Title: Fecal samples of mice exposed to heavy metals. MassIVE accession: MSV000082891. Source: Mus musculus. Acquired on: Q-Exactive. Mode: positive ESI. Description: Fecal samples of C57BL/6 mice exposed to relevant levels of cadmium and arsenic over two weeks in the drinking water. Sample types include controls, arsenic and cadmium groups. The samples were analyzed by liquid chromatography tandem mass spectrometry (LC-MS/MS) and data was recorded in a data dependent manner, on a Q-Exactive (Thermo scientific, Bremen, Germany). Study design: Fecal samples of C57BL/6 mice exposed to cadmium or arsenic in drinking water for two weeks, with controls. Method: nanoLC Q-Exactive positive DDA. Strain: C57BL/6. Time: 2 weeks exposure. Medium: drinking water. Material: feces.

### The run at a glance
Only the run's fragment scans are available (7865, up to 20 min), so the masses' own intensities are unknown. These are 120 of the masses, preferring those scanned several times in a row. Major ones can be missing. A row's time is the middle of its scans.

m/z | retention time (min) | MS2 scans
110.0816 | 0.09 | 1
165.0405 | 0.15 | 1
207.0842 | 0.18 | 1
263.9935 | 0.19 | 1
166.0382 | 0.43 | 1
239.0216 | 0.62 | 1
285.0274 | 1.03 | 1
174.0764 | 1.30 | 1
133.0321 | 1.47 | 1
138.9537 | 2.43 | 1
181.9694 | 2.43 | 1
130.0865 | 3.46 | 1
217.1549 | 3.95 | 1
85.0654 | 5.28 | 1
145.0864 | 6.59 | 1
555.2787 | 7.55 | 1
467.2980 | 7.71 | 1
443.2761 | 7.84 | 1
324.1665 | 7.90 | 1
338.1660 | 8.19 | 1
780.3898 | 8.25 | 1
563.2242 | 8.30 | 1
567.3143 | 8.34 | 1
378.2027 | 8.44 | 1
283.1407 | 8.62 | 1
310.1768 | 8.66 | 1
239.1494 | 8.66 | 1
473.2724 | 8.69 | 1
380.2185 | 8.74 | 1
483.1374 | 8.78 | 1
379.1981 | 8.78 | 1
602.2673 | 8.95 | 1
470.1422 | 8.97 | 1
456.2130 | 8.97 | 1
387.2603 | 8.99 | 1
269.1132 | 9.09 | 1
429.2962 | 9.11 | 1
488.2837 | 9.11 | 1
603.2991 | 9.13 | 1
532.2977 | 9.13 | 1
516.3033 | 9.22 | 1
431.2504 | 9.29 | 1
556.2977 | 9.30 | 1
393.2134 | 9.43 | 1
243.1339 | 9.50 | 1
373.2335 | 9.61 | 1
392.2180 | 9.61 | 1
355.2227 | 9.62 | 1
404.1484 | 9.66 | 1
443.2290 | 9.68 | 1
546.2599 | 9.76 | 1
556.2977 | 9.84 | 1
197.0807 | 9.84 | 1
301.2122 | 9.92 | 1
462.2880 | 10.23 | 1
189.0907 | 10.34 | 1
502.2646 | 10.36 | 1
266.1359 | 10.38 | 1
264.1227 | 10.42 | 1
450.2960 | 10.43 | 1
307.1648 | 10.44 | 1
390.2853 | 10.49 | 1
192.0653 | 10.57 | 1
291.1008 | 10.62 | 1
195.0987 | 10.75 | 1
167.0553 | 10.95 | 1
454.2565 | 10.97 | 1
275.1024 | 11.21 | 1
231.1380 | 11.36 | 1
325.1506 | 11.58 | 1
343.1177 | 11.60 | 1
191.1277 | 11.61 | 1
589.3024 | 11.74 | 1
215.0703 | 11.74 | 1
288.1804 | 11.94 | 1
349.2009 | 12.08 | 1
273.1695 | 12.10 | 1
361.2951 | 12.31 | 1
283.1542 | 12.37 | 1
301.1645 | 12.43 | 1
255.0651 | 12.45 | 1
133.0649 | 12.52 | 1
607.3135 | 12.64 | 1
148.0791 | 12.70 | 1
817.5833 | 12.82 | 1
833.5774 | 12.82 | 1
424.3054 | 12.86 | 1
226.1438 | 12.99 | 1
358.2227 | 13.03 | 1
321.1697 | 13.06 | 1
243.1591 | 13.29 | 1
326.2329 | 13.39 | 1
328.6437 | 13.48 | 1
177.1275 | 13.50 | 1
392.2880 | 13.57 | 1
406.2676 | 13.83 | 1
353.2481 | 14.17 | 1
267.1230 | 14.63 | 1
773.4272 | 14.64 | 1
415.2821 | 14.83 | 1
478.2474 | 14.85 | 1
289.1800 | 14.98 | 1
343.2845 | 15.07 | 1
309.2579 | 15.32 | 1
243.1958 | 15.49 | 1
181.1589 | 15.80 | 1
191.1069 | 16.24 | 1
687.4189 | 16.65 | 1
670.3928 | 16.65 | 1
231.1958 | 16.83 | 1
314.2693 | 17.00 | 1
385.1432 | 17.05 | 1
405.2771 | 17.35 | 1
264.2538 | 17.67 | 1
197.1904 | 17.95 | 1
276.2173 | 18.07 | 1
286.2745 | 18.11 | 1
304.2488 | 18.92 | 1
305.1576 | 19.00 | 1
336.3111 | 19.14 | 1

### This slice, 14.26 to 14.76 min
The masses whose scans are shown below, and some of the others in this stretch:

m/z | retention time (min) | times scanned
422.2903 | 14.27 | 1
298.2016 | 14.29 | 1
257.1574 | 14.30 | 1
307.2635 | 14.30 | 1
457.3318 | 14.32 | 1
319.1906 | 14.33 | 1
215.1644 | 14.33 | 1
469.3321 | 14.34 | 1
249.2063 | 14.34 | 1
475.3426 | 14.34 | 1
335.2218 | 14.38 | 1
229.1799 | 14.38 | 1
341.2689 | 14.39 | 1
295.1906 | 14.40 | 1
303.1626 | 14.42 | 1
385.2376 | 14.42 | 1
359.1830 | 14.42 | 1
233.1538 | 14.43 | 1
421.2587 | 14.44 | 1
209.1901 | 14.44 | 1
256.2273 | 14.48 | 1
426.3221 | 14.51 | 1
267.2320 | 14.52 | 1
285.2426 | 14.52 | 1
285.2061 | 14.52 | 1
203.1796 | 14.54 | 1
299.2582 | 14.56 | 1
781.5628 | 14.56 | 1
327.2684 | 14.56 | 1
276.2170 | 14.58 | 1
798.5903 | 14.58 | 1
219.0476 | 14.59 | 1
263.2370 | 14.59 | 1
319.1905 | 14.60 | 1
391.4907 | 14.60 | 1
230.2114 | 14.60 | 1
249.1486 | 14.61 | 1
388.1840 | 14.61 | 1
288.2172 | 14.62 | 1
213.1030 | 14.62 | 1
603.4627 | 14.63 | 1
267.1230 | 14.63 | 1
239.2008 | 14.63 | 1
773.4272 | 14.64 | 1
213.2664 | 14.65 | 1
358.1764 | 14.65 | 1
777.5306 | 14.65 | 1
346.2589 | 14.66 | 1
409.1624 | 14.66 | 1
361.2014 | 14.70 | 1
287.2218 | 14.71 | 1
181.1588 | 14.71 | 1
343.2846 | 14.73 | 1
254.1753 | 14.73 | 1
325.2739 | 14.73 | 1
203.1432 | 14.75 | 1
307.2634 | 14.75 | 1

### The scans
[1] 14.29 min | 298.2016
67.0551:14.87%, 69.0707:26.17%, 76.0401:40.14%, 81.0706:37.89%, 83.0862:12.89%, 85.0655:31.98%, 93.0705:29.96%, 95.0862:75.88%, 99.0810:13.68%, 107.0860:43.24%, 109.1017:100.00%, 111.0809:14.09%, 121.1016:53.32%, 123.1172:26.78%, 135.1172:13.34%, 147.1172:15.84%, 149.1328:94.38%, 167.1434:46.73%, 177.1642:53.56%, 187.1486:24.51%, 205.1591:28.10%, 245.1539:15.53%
The ion is C16H28NO4+. Class: Carboxylic acids and derivatives.
Peak assignments:
245.1539: C16H21O2+ loss of 2 H2O + NH3
205.1591: C14H21O+ loss of C2H7NO3
187.1486: C14H19+
177.1642: C13H21+
167.1434: C11H19O+
149.1328: C11H17+
147.1172: C11H15+
135.1172: C10H15+
123.1172: C9H15+
121.1016: C9H13+
111.0809: C7H11O+
109.1017: C8H13+
107.0860: C8H11+
99.0810: C6H11O+
95.0862: C7H11+
93.0705: C7H9+
85.0655: C5H9O+
83.0862: C6H11+
81.0706: C6H9+
76.0401: C2H6NO2+
69.0707: C5H9+
67.0551: C5H7+

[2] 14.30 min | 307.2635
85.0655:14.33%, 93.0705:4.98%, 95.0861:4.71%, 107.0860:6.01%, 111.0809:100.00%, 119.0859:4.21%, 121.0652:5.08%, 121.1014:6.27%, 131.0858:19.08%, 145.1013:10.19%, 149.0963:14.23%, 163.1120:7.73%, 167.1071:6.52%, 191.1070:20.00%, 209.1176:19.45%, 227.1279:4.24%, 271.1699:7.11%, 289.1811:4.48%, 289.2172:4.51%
The ion is C20H35O2+.
Peak assignments:
167.1071: C10H15O2+
163.1120: C11H15O+
149.0963: C10H13O+
145.1013: C11H13+
131.0858: C10H11+
121.1014: C9H13+
121.0652: C8H9O+
119.0859: C9H11+
111.0809: C7H11O+
107.0860: C8H11+
95.0861: C7H11+
93.0705: C7H9+
85.0655: C5H9O+

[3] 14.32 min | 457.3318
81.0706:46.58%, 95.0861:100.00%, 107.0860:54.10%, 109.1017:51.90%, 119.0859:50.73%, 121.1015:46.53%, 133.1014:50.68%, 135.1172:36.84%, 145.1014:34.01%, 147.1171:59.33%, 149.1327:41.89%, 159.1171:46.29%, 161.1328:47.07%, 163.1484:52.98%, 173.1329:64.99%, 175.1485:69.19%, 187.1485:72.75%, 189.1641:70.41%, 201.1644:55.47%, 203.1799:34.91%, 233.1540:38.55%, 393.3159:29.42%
Level 3: related to the [M+H-H2O]+ ion of Asiatic Acid, CC1CCC2(C(=O)O)CCC3(C)C(=CCC4C5(C)CC(O)C(O)C(C)(CO)C5CCC43C)C2C1C, with -CH2 (-14.0157 Da). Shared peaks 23, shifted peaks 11. Ion formula C29H45O4+. The link is tentative.
Peak assignments:
393.3159: C28H41O+ loss of CH2O2 + H2O
233.1540: C15H21O2+
203.1799: C15H23+
201.1644: C15H21+
189.1641: C14H21+
187.1485: C14H19+
175.1485: C13H19+
173.1329: C13H17+
163.1484: C12H19+
161.1328: C12H17+
159.1171: C12H15+
149.1327: C11H17+
147.1171: C11H15+
145.1014: C11H13+
135.1172: C10H15+
133.1014: C10H13+
121.1015: C9H13+
119.0859: C9H11+
109.1017: C8H13+
107.0860: C8H11+
95.0861: C7H11+
81.0706: C6H9+

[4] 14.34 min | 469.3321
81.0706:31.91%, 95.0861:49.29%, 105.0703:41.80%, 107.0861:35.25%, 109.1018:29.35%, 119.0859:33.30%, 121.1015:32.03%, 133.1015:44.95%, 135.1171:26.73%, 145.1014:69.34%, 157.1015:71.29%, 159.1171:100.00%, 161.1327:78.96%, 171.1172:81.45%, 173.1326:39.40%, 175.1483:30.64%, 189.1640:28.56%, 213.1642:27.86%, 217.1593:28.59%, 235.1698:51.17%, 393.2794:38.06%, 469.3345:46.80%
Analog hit: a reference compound | CC(=CCCC(C)C1CCC2(C)C3=CCC4C(C)(C)C(=O)CCC4(C)C3CCC12C)C(=O)O | [M+H]+ | delta +13.9793 | +O -H2. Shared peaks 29, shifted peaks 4. That gives C30H44O4 ([M+H]+). The link is tentative.
Peak assignments:
469.3345: C30H45O4+ precursor
235.1698: C15H23O2+
217.1593: C15H21O+
189.1640: C14H21+
175.1483: C13H19+
173.1326: C13H17+
171.1172: C13H15+
161.1327: C12H17+
159.1171: C12H15+
145.1014: C11H13+
135.1171: C10H15+
133.1015: C10H13+
121.1015: C9H13+
119.0859: C9H11+
109.1018: C8H13+
107.0861: C8H11+
105.0703: C8H9+
95.0861: C7H11+
81.0706: C6H9+

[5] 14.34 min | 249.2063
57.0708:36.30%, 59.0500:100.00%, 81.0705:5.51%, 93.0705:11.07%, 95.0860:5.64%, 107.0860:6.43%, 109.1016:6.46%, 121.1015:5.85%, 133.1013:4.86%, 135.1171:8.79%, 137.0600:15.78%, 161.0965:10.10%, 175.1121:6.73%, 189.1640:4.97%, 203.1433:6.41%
C13H29O4+; most likely C13H28O4 as [M+H]+. No structure assigned. Class: Organooxygen compounds.
Structure candidates for C13H28O4 [M+H]+, most likely first:
2-[2-(2-butoxypropoxy)propoxy]propan-1-ol, CCCCOC(C)COC(C)COC(C)CO, p=0.06
3-[3-(3-butoxypropoxy)propoxy]propan-1-ol, CCCCOCCCOCCCOCCCO, p=0.06
not listed, p=0.88
Peak assignments:
135.1171: C10H15+
133.1013: C10H13+
121.1015: C9H13+
109.1016: C8H13+
107.0860: C8H11+
95.0860: C7H11+
93.0705: C7H9+
81.0705: C6H9+
59.0500: C3H7O+
57.0708: C4H9+

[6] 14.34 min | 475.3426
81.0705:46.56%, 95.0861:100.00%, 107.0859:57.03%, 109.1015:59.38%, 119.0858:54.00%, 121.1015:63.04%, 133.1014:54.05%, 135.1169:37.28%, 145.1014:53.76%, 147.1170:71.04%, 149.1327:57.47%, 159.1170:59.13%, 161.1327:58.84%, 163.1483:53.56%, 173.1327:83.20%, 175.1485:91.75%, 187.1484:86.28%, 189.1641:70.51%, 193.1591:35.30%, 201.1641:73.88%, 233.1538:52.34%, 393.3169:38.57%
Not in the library, but it fragments like Platanic acid (CC(=O)C1CCC2(C(=O)O)CCC3(C)C(CCC4C5(C)CCC(O)C(C)(C)C5CCC43C)C12) offset by +15.9949 = +O. 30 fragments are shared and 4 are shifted. Likely C29H46O5, observed as [M+H]+. Probably an extra oxygen (hydroxylated or oxidized form); the site is not known. The scaffold is a hypothesis.
Peak assignments:
393.3169: C28H41O+
233.1538: C15H21O2+
201.1641: C15H21+
193.1591: C13H21O+
189.1641: C14H21+
187.1484: C14H19+
175.1485: C13H19+
173.1327: C13H17+
163.1483: C12H19+
161.1327: C12H17+
159.1170: C12H15+
149.1327: C11H17+
147.1170: C11H15+
145.1014: C11H13+
135.1169: C10H15+
133.1014: C10H13+
121.1015: C9H13+
119.0858: C9H11+
109.1015: C8H13+
107.0859: C8H11+
95.0861: C7H11+
81.0705: C6H9+

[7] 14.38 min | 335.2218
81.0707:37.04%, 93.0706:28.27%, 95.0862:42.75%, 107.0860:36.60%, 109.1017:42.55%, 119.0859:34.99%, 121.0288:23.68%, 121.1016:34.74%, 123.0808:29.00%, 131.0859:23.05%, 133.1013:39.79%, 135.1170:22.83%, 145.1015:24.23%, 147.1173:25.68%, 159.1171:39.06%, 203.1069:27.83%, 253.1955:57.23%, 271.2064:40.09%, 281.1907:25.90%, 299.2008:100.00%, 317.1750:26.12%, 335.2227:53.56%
Level 3: related to the [M+H-H2O]+ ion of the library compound, CC1CCC2(CO)C(C(=O)O)=CCCC2C1(C)CCC(CO)CCO, with -H2 (-2.0157 Da). (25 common, 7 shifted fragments) Ion formula C20H31O4+. The link is tentative.
Peak assignments:
335.2227: C20H31O4+ precursor
299.2008: C20H27O2+ loss of 2 H2O
281.1907: C20H25O+ loss of 3 H2O
271.2064: C19H27O+ loss of CH2O2 + H2O
253.1955: C19H25+
159.1171: C12H15+
147.1173: C11H15+
145.1015: C11H13+
135.1170: C10H15+
133.1013: C10H13+
131.0859: C10H11+
123.0808: C8H11O+
121.1016: C9H13+
119.0859: C9H11+
109.1017: C8H13+
107.0860: C8H11+
95.0862: C7H11+
93.0706: C7H9+
81.0707: C6H9+

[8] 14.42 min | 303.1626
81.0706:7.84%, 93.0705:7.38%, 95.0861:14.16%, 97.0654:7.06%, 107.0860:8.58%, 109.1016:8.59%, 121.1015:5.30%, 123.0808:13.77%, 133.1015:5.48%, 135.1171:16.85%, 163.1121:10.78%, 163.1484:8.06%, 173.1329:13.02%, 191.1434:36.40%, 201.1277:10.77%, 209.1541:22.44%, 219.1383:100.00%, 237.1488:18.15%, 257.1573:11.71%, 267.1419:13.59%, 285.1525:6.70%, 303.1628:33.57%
Tentative composition C15H27O4S+.
Peak assignments:
303.1628: C15H27O4S+ precursor
285.1525: C15H25O3S+ loss of H2O
267.1419: C15H23O2S+ loss of 2 H2O
257.1573: C14H25O2S+ loss of CH2O2
237.1488: C14H21O3+
219.1383: C14H19O2+
209.1541: C13H21O2+ loss of C2H6O2S
201.1277: C14H17O+
191.1434: C13H19O+
173.1329: C13H17+
163.1484: C12H19+
163.1121: C11H15O+
135.1171: C10H15+
133.1015: C10H13+
123.0808: C8H11O+
121.1015: C9H13+
109.1016: C8H13+
107.0860: C8H11+
97.0654: C6H9O+
95.0861: C7H11+
93.0705: C7H9+
81.0706: C6H9+

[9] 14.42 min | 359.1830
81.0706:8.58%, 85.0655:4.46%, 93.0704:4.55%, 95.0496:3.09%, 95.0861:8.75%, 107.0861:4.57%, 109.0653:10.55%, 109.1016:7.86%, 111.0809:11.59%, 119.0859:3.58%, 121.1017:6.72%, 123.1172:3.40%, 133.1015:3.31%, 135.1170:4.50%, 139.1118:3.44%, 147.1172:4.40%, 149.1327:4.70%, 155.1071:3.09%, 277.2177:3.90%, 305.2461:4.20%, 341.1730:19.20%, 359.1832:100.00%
C19H28NaO5+; most likely C19H28O5 as [M+Na]+. No structure assigned.
Peak assignments:
359.1832: C19H28NaO5+ precursor
341.1730: C19H26NaO4+ loss of H2O
155.1071: C9H15O2+
149.1327: C11H17+
147.1172: C11H15+
139.1118: C9H15O+
135.1170: C10H15+
133.1015: C10H13+
123.1172: C9H15+
121.1017: C9H13+
119.0859: C9H11+
111.0809: C7H11O+
109.1016: C8H13+
109.0653: C7H9O+
107.0861: C8H11+
95.0861: C7H11+
95.0496: C6H7O+
93.0704: C7H9+
85.0655: C5H9O+
81.0706: C6H9+

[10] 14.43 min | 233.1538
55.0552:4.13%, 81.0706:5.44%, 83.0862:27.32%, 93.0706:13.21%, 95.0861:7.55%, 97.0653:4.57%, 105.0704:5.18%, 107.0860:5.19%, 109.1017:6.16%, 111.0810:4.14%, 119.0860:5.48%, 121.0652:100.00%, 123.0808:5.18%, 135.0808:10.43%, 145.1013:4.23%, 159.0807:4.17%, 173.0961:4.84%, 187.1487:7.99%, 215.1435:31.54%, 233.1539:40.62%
The ion is C15H21O2+.
Peak assignments:
233.1539: C15H21O2+ precursor
215.1435: C15H19O+ loss of H2O
187.1487: C14H19+ loss of CH2O2
173.0961: C12H13O+ loss of C3H8O
159.0807: C11H11O+ loss of C4H10O
145.1013: C11H13+ loss of C4H8O2
135.0808: C9H11O+ loss of C6H10O
123.0808: C8H11O+
121.0652: C8H9O+
119.0860: C9H11+
111.0810: C7H11O+
109.1017: C8H13+
107.0860: C8H11+
105.0704: C8H9+
97.0653: C6H9O+
95.0861: C7H11+
93.0706: C7H9+
83.0862: C6H11+
81.0706: C6H9+
55.0552: C4H7+

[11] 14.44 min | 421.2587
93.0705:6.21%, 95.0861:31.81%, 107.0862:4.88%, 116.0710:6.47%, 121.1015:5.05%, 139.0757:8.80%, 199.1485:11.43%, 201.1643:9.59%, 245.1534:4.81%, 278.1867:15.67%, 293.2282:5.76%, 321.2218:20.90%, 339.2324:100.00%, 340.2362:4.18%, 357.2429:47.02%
C24H37O6+; most likely C24H36O6 as [M+H]+. No structure assigned. Class: Steroids and steroid derivatives.
Peak assignments:
357.2429: C23H33O3+ loss of CH2O2 + H2O
339.2324: C23H31O2+
321.2218: C23H29O+
293.2282: C22H29+
245.1534: C16H21O2+
201.1643: C15H21+
199.1485: C15H19+
139.0757: C8H11O2+
121.1015: C9H13+
107.0862: C8H11+
95.0861: C7H11+
93.0705: C7H9+

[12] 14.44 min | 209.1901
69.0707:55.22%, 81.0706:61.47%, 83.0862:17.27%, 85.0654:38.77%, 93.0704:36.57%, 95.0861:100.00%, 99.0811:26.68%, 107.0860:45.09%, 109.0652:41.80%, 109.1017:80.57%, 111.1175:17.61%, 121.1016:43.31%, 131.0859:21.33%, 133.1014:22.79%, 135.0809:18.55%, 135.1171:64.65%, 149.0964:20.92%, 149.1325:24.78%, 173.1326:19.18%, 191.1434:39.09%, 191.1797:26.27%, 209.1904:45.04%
The ion is C14H25O+.
Peak assignments:
209.1904: C14H25O+ precursor
191.1797: C14H23+ loss of H2O
149.1325: C11H17+ loss of C3H8O
135.1171: C10H15+ loss of C4H10O
121.1016: C9H13+ loss of C5H12O
111.1175: C8H15+ loss of C6H10O
109.1017: C8H13+
109.0652: C7H9O+
107.0860: C8H11+
99.0811: C6H11O+
95.0861: C7H11+
93.0704: C7H9+
85.0654: C5H9O+
83.0862: C6H11+
81.0706: C6H9+
69.0707: C5H9+

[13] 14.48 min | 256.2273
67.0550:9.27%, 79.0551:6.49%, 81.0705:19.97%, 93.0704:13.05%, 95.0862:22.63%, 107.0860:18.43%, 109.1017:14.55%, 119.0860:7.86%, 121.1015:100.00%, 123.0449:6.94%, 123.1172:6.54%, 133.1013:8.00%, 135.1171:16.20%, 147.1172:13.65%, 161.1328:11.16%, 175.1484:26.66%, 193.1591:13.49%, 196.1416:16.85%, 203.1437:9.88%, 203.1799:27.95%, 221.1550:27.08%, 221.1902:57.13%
C15H30NO2+; most likely C15H26O2 as [M+NH4]+. No structure assigned.
Peak assignments:
221.1902: C15H25O+ loss of H2O + NH3
203.1799: C15H23+ loss of 2 H2O + NH3
193.1591: C13H21O+
175.1484: C13H19+
161.1328: C12H17+
135.1171: C10H15+
133.1013: C10H13+
123.1172: C9H15+
121.1015: C9H13+
119.0860: C9H11+
109.1017: C8H13+
107.0860: C8H11+
95.0862: C7H11+
93.0704: C7H9+
81.0705: C6H9+
79.0551: C6H7+
67.0550: C5H7+

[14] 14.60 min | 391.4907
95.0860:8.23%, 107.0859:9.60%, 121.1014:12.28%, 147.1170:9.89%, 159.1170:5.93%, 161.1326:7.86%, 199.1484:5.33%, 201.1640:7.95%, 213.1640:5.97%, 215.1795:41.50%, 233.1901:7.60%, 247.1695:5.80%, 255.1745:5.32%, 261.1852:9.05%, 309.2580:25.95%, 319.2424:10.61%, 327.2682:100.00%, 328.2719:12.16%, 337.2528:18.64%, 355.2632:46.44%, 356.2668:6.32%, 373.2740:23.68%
Small ions: 161.1326 C12H17+, 159.1170 C12H15+, 147.1170 C11H15+, 121.1014 C9H13+, 107.0859 C8H11+, 95.0860 C7H11+. No formula scored well. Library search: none.

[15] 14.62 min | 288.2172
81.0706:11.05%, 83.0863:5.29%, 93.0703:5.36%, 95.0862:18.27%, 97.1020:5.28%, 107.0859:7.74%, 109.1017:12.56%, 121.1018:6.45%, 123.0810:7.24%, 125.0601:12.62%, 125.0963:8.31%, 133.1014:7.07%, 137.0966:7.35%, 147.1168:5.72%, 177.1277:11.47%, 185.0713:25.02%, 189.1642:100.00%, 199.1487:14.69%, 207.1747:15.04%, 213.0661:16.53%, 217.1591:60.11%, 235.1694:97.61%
The ion is C15H30NO4+.
Peak assignments:
235.1694: C15H23O2+ loss of 2 H2O + NH3
217.1591: C15H21O+
207.1747: C14H23O+
199.1487: C15H19+
189.1642: C14H21+
177.1277: C12H17O+
147.1168: C11H15+
137.0966: C9H13O+
133.1014: C10H13+
125.0963: C8H13O+
125.0601: C7H9O2+
123.0810: C8H11O+
121.1018: C9H13+
109.1017: C8H13+
107.0859: C8H11+
97.1020: C7H13+
95.0862: C7H11+
93.0703: C7H9+
83.0863: C6H11+
81.0706: C6H9+

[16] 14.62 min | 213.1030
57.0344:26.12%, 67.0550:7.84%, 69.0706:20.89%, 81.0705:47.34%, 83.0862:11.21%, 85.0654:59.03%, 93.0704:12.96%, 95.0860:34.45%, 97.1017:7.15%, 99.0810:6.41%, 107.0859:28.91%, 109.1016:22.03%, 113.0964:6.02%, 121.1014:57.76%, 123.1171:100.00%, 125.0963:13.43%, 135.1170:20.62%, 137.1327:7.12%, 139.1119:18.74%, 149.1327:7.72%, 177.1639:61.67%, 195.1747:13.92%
Small ions: 149.1327 C11H17+, 137.1327 C10H17+, 135.1170 C10H15+, 123.1171 C9H15+, 121.1014 C9H13+, 109.1016 C8H13+, 107.0859 C8H11+, 99.0810 C6H11O+, 97.1017 C7H13+, 95.0860 C7H11+, 93.0704 C7H9+, 85.0654 C5H9O+, 83.0862 C6H11+, 81.0705 C6H9+, 69.0706 C5H9+, 67.0550 C5H7+, 57.0344 C3H5O+. No formula scored well. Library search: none.

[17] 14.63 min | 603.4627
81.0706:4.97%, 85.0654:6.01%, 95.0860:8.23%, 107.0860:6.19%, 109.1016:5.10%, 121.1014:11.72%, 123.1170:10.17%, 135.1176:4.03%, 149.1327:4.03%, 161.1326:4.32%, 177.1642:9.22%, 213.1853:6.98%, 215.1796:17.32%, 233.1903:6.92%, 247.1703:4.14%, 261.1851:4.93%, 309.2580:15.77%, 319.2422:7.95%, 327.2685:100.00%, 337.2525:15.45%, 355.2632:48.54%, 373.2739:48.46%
Tentative composition C37H63O6+.
Peak assignments:
373.2739: C24H37O3+
355.2632: C24H35O2+
327.2685: C23H35O+
319.2422: C24H31+
309.2580: C23H33+
261.1851: C17H25O2+
247.1703: C16H23O2+
233.1903: C16H25O+
215.1796: C16H23+
213.1853: C13H25O2+
177.1642: C13H21+
161.1326: C12H17+
149.1327: C11H17+
135.1176: C10H15+
123.1170: C9H15+
121.1014: C9H13+
109.1016: C8H13+
107.0860: C8H11+
95.0860: C7H11+
85.0654: C5H9O+
81.0706: C6H9+

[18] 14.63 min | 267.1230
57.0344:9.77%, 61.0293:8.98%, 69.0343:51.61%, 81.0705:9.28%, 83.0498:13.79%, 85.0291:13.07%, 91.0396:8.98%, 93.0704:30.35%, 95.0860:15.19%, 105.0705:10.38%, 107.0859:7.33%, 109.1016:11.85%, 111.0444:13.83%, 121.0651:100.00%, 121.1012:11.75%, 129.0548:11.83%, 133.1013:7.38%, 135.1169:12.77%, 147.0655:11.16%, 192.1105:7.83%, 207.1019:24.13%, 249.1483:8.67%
The ion is C14H19O5+.
Structure candidates for C14H20O6 [M+H-H2O]+, most likely first:
Cc1ccc(C2OC(CO)C(O)C(C(O)CO)O2)cc1, p=0.06
Cc1ccc(C2OCC(O)C(C(O)C(O)CO)O2)cc1, p=0.06
not listed, p=0.88
Peak assignments:
207.1019: C12H15O3+ loss of C2H4O2
147.0655: C6H11O4+
135.1169: C10H15+
133.1013: C10H13+
129.0548: C6H9O3+
121.1012: C9H13+
121.0651: C8H9O+
111.0444: C6H7O2+
109.1016: C8H13+
107.0859: C8H11+
105.0705: C8H9+
95.0860: C7H11+
93.0704: C7H9+
91.0396: C3H7O3+
85.0291: C4H5O2+
83.0498: C5H7O+
81.0705: C6H9+
69.0343: C4H5O+
61.0293: C2H5O2+
57.0344: C3H5O+

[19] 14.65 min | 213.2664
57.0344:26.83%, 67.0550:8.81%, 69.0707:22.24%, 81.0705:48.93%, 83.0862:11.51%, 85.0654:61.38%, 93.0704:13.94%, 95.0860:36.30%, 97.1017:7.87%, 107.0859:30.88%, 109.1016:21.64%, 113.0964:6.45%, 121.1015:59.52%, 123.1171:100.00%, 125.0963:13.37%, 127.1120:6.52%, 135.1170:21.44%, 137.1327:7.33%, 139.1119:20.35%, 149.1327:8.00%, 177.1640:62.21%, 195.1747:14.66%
No formula scored well. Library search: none.

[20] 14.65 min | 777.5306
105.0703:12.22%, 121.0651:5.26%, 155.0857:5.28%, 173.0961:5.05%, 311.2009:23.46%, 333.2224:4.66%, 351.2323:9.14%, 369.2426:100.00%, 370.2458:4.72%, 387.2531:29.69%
Tentative composition C48H73O8+. Class: Steroids and steroid derivatives.
Peak assignments:
387.2531: C24H35O4+
369.2426: C24H33O3+
351.2323: C24H31O2+
333.2224: C24H29O+
311.2009: C21H27O2+
173.0961: C12H13O+
155.0857: C12H11+
121.0651: C8H9O+
105.0703: C8H9+

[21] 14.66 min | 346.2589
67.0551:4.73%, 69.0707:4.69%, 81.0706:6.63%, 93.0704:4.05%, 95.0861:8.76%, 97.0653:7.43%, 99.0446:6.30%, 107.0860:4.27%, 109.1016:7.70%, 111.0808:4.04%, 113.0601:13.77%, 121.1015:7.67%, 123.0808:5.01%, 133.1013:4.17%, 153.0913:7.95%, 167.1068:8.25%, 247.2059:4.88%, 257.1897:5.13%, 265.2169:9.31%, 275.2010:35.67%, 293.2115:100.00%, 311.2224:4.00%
C18H36NO5+; most likely C18H32O5 as [M+NH4]+. No structure assigned.
Peak assignments:
311.2224: C18H31O4+ loss of H2O + NH3
293.2115: C18H29O3+ loss of 2 H2O + NH3
275.2010: C18H27O2+
265.2169: C17H29O2+
257.1897: C18H25O+
247.2059: C17H27O+
167.1068: C10H15O2+
153.0913: C9H13O2+
133.1013: C10H13+
123.0808: C8H11O+
121.1015: C9H13+
113.0601: C6H9O2+
111.0808: C7H11O+
109.1016: C8H13+
107.0860: C8H11+
99.0446: C5H7O2+
97.0653: C6H9O+
95.0861: C7H11+
93.0704: C7H9+
81.0706: C6H9+
69.0707: C5H9+
67.0551: C5H7+

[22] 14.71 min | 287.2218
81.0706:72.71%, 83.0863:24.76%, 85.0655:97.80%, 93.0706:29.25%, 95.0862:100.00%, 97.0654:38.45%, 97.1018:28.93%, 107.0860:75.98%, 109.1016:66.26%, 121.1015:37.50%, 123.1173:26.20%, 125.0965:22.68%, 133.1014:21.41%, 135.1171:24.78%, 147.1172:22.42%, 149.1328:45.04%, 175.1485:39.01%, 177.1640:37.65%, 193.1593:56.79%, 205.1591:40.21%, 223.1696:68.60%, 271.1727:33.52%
Tentative composition C16H31O4+.
Peak assignments:
223.1696: C14H23O2+
205.1591: C14H21O+
193.1593: C13H21O+
177.1640: C13H21+
175.1485: C13H19+
149.1328: C11H17+
147.1172: C11H15+
135.1171: C10H15+
133.1014: C10H13+
125.0965: C8H13O+
123.1173: C9H15+
121.1015: C9H13+
109.1016: C8H13+
107.0860: C8H11+
97.1018: C7H13+
97.0654: C6H9O+
95.0862: C7H11+
93.0706: C7H9+
85.0655: C5H9O+
83.0863: C6H11+
81.0706: C6H9+

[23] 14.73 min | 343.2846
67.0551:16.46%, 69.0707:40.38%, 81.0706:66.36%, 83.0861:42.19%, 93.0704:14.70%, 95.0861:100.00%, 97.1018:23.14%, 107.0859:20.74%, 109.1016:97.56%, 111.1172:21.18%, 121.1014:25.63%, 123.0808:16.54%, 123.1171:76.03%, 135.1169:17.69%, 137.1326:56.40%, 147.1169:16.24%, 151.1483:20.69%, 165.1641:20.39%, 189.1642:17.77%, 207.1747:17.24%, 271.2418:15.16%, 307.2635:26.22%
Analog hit: FA 20:2 | [M+H]+ | delta +34.0055 | +H2O2. (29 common, 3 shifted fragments) Likely C20H38O4, observed as [M+H]+. The formula is firmer than the structure.
Peak assignments:
307.2635: C20H35O2+ loss of 2 H2O
151.1483: C11H19+
147.1169: C11H15+
137.1326: C10H17+
135.1169: C10H15+
123.1171: C9H15+
123.0808: C8H11O+
121.1014: C9H13+
111.1172: C8H15+
109.1016: C8H13+
107.0859: C8H11+
97.1018: C7H13+
95.0861: C7H11+
93.0704: C7H9+
83.0861: C6H11+
81.0706: C6H9+
67.0551: C5H7+

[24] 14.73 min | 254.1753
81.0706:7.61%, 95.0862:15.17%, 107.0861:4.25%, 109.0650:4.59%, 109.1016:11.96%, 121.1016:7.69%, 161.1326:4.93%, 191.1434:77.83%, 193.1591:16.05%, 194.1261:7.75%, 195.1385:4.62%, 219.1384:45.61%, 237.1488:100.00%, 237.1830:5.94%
C14H24NO3+; most likely C14H20O3 as [M+NH4]+. No structure assigned.
Peak assignments:
237.1488: C14H21O3+ loss of NH3
219.1384: C14H19O2+ loss of H2O + NH3
195.1385: C12H19O2+ loss of C2H5NO
193.1591: C13H21O+ loss of CH3NO2
191.1434: C13H19O+ loss of CH5NO2
161.1326: C12H17+ loss of C2H7NO3
121.1016: C9H13+
109.1016: C8H13+
109.0650: C7H9O+
107.0861: C8H11+
95.0862: C7H11+
81.0706: C6H9+

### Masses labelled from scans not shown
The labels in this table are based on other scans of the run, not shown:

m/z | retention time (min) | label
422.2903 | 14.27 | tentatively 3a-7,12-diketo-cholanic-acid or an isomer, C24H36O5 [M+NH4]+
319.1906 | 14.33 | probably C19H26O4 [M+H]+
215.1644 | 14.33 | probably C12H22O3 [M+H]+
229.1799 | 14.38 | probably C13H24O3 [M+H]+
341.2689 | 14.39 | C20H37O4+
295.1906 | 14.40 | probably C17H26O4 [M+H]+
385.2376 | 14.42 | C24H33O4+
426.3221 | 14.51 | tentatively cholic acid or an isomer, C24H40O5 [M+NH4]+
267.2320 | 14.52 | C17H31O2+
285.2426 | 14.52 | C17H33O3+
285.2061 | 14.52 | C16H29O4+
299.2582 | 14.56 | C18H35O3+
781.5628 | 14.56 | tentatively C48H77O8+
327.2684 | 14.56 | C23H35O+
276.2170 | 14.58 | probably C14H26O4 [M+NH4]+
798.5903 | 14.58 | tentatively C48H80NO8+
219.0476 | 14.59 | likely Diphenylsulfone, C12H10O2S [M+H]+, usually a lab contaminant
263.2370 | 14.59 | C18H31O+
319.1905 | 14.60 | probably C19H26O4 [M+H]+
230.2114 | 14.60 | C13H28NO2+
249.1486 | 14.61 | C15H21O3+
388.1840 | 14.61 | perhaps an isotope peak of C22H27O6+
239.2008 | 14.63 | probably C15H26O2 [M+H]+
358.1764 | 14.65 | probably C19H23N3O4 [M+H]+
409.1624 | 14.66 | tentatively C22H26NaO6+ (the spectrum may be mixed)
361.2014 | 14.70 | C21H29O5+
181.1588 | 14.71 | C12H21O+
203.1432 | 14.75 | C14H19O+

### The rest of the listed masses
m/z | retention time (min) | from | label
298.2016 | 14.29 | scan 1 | C16H28NO4+
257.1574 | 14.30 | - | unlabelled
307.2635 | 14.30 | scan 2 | C20H35O2+
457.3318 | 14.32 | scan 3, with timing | probably [M+H-H2O]+ of the molecule that gives 475.3426 (C29H46O5)
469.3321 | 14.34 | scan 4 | probably C30H44O4 [M+H]+
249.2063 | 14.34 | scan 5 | probably C13H28O4 [M+H]+
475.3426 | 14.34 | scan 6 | probably C29H46O5 [M+H]+
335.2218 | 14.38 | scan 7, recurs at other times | C20H31O4+ (perhaps background, or a peak's tail)
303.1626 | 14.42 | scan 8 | tentatively C15H27O4S+
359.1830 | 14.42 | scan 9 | probably C19H28O5 [M+Na]+
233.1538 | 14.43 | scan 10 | C15H21O2+
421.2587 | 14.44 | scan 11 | probably C24H36O6 [M+H]+
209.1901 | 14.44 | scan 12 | C14H25O+
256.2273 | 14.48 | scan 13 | probably C15H26O2 [M+NH4]+
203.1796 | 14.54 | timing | probably [M+H-2H2O]+ of the molecule that gives 256.2273 (C15H26O2)
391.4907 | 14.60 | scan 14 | unlabelled
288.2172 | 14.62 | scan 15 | C15H30NO4+
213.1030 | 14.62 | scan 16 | unlabelled
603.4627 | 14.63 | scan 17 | tentatively C37H63O6+
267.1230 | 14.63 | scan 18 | C14H19O5+
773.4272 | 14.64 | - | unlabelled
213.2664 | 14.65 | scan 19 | unlabelled
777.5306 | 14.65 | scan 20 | tentatively C48H73O8+
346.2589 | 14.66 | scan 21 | probably C18H32O5 [M+NH4]+
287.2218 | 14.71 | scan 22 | tentatively C16H31O4+
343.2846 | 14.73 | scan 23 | probably C20H38O4 [M+H]+
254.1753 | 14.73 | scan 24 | probably C14H20O3 [M+NH4]+
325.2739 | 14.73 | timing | probably [M+H-H2O]+ of the molecule that gives 343.2846 (C20H38O4)
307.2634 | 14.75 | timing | probably [M+H-2H2O]+ of the molecule that gives 343.2846 (C20H38O4)

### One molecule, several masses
- At 14.34 min, 2 masses probably come from one molecule, C29H46O5: 475.3426 [M+H]+ and 457.3318 [M+H-H2O]+.
- At 14.48 min, 2 masses probably come from one molecule, C15H26O2: 256.2273 [M+NH4]+ and 203.1796 [M+H-2H2O]+.
- At 14.73 min, 3 masses probably come from one molecule, C20H38O4: 343.2846 [M+H]+, 325.2739 [M+H-H2O]+ and 307.2634 [M+H-2H2O]+.